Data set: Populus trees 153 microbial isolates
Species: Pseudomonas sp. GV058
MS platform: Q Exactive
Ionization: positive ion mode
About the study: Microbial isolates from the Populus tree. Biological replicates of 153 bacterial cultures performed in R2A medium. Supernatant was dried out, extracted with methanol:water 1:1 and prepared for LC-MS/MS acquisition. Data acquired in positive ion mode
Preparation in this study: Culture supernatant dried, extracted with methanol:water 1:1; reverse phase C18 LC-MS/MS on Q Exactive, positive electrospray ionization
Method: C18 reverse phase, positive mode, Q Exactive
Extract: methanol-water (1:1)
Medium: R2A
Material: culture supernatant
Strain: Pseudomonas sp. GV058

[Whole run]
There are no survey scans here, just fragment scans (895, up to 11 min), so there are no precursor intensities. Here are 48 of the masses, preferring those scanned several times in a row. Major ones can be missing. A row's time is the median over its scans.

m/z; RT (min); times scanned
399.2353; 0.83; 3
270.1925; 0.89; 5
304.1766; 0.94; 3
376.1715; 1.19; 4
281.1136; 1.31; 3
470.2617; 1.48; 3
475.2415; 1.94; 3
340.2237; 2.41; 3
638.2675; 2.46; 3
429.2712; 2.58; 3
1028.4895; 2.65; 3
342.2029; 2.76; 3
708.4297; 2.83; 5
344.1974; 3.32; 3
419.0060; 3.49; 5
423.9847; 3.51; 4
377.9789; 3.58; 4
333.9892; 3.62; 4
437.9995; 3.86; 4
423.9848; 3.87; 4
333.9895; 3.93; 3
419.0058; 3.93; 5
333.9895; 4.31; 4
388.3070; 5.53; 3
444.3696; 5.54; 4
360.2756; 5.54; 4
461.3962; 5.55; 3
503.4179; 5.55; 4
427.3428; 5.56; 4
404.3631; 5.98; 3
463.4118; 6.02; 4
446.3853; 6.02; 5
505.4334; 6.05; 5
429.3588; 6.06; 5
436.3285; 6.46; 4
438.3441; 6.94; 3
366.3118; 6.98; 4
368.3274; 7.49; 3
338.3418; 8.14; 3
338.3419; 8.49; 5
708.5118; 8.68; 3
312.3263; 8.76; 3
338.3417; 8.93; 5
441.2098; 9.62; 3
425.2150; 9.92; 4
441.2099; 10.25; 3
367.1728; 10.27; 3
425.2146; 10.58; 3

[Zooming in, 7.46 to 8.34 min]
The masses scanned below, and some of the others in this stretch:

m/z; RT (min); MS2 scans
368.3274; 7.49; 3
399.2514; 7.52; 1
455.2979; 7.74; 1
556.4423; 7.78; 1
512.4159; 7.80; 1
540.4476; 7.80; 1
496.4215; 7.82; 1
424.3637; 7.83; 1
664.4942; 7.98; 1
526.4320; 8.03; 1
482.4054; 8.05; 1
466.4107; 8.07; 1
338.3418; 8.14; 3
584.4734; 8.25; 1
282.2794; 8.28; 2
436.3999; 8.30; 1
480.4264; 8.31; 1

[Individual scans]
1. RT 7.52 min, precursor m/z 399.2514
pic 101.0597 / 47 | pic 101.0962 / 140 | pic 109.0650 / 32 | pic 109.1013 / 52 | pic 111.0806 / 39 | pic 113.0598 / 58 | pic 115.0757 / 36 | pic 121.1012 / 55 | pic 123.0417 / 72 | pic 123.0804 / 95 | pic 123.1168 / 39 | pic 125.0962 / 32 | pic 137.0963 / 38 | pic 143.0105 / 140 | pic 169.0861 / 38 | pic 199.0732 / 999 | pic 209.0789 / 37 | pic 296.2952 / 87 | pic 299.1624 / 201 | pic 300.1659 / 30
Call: [M+H]+ of C18H39O7P, probably Tri(butoxyethyl)phosphate, CCCCOCCOP(=O)(OCCOCCCC)OCCOCCCC.
Possible structures for C18H39O7P [M+H]+ (probability): Tri(butoxyethyl)phosphate, CCCCOCCOP(=O)(OCCOCCCC)OCCOCCCC 0.90; something else 0.10
Assigned peaks: m/z 299.1624 C12H28O6P+ (*OP(=O)(OCCOCCCC)OCCOCCCC); m/z 199.0732 C6H16O5P+; m/z 143.0105 C2H8O5P+; m/z 123.0804 C8H11O+; m/z 121.1012 C9H13+; m/z 113.0598 C6H9O2+; m/z 109.1013 C8H13+; m/z 101.0962 C6H13O+ (*CCOCCCC); m/z 101.0597 C5H9O2+

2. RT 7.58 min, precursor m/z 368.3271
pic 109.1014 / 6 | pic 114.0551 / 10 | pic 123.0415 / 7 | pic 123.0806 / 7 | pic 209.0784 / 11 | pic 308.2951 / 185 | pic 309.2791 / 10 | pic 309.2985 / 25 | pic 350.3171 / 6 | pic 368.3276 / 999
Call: Formula candidates: C21H42N3O2+ 0.87. Top candidate: [M+H]+ of C21H41N3O2. Assuming C21H42N3O2+: assigned ions: 309.2791 C20H37O2+, 308.2951 C20H38NO+, 114.0551 C5H8NO2+. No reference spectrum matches.

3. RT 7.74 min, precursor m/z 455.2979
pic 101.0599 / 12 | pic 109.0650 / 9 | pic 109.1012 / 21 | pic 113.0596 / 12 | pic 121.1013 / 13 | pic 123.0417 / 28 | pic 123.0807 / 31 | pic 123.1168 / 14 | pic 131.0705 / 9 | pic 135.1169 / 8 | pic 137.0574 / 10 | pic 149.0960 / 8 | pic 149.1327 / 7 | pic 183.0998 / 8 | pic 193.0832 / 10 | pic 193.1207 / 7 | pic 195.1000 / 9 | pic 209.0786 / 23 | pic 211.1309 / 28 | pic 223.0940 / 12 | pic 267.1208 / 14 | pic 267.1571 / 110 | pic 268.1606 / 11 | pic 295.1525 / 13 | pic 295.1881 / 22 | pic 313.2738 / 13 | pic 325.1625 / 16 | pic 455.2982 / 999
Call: Tentative composition C23H44NaO7+.
Assigned peaks: m/z 455.2982 C23H44NaO7+ (precursor); m/z 325.1625 C15H26NaO6+; m/z 313.2738 C19H37O3+; m/z 295.1881 C15H28NaO4+; m/z 295.1525 C14H24NaO5+; m/z 267.1571 C13H24NaO4+; m/z 267.1208 C12H20NaO5+; m/z 223.0940 C10H16NaO4+; m/z 211.1309 C10H20NaO3+; m/z 209.0786 C9H14NaO4+; m/z 195.1000 C9H16NaO3+; m/z 193.1207 C10H18NaO2+; m/z 193.0832 C9H14NaO3+; m/z 183.0998 C8H16NaO3+; m/z 149.1327 C11H17+; m/z 149.0960 C10H13O+; m/z 137.0574 C6H10NaO2+; m/z 135.1169 C10H15+; m/z 131.0705 C6H11O3+; m/z 123.1168 C9H15+; m/z 123.0807 C8H11O+; m/z 123.0417 C5H8NaO2+; m/z 121.1013 C9H13+; m/z 113.0596 C6H9O2+; m/z 109.1012 C8H13+; m/z 109.0650 C7H9O+; m/z 101.0599 C5H9O2+

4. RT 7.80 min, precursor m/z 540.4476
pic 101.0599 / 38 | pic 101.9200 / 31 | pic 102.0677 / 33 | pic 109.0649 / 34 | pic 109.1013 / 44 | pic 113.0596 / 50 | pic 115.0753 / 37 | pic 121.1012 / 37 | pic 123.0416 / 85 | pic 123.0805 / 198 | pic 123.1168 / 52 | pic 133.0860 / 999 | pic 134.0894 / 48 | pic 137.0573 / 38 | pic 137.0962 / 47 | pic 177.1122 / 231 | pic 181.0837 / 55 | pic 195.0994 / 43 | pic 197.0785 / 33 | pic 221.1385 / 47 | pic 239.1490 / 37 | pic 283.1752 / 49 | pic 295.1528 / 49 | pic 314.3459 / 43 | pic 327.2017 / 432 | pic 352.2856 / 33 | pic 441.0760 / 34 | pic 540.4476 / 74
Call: C28H62NO8+; most likely C28H58O8 as [M+NH4]+. No structure assigned.
Possible structures for C28H58O8 [M+NH4]+ (probability): CCCCCCCCCCCCCCOCCOCCOCCOCCOCCOCCOCCO 0.51; CCCCCCCCCCCCC(C)OCCOCCOCCOCCOCCOCCOCCO (in silico) 0.03; something else 0.46
Assigned peaks: m/z 540.4476 C28H62NO8+ (precursor); m/z 327.2017 C14H31O8+; m/z 283.1752 C12H27O7+; m/z 137.0962 C9H13O+; m/z 123.1168 C9H15+; m/z 123.0805 C8H11O+; m/z 113.0596 C6H9O2+; m/z 109.1013 C8H13+

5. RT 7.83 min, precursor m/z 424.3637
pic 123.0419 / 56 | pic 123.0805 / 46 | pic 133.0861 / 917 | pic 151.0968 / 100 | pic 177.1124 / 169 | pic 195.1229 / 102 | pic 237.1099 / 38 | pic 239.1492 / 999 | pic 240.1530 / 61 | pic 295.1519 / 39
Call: Likely Laureth-5, CCCCCCCCCCCCOCCOCCOCCOCCOCCO or a close isomer (C22H46O6, [M+NH4]+).
Possible structures for C22H46O6 [M+NH4]+ (probability): Laureth-5, CCCCCCCCCCCCOCCOCCOCCOCCOCCO 0.44; CCCCCCCCCCC(C)OCCOCCOCCOCCOCCO 0.17; CCCCCCCCCC(CC)OCCOCCOCCOCCOCCO 0.04; CCCCCCCC(CCCC)OCCOCCOCCOCCOCCO 0.03; something else 0.32
Assigned peaks: m/z 239.1492 C10H23O6+; m/z 195.1229 C8H19O5+; m/z 151.0968 C6H15O4+; m/z 123.0805 C8H11O+

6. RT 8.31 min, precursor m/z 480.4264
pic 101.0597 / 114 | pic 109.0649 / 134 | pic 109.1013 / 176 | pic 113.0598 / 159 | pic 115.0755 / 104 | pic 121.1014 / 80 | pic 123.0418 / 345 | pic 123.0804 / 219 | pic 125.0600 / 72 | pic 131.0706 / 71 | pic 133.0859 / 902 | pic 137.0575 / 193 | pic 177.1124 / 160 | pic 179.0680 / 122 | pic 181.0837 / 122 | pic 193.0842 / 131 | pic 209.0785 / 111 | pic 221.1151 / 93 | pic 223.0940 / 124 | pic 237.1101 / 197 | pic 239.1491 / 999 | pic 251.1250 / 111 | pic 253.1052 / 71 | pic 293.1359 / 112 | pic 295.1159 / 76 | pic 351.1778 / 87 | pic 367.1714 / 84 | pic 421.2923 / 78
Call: Tentative composition C26H58NO6+. The call may need more than this one scan.
Assigned peaks: m/z 239.1491 C10H23O6+; m/z 131.0706 C6H11O3+; m/z 125.0600 C7H9O2+; m/z 123.0804 C8H11O+; m/z 121.1014 C9H13+; m/z 115.0755 C6H11O2+; m/z 113.0598 C6H9O2+; m/z 109.1013 C8H13+; m/z 109.0649 C7H9O+; m/z 101.0597 C5H9O2+

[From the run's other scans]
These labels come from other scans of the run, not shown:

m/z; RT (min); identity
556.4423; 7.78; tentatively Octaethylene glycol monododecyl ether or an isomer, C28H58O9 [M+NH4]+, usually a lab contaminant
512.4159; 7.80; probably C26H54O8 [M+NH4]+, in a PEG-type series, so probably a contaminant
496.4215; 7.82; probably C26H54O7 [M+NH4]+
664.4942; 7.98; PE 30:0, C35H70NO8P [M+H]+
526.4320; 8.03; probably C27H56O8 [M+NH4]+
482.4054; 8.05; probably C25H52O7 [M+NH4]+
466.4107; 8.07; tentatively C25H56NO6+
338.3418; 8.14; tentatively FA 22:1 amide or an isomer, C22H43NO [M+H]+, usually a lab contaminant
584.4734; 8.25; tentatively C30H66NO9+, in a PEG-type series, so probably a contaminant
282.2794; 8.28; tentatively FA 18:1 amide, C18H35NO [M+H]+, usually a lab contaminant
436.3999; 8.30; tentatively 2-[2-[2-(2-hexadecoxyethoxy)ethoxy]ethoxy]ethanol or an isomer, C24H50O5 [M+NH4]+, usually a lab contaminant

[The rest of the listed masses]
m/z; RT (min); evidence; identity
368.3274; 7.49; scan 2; no label
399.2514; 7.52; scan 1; likely Tri(butoxyethyl)phosphate, C18H39O7P [M+H]+, usually a lab contaminant
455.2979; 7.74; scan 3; tentatively C23H44NaO7+
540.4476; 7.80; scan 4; probably C28H58O8 [M+NH4]+
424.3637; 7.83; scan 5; likely Laureth-5 or an isomer, C22H46O6 [M+NH4]+, usually a lab contaminant
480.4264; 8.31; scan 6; tentatively C26H58NO6+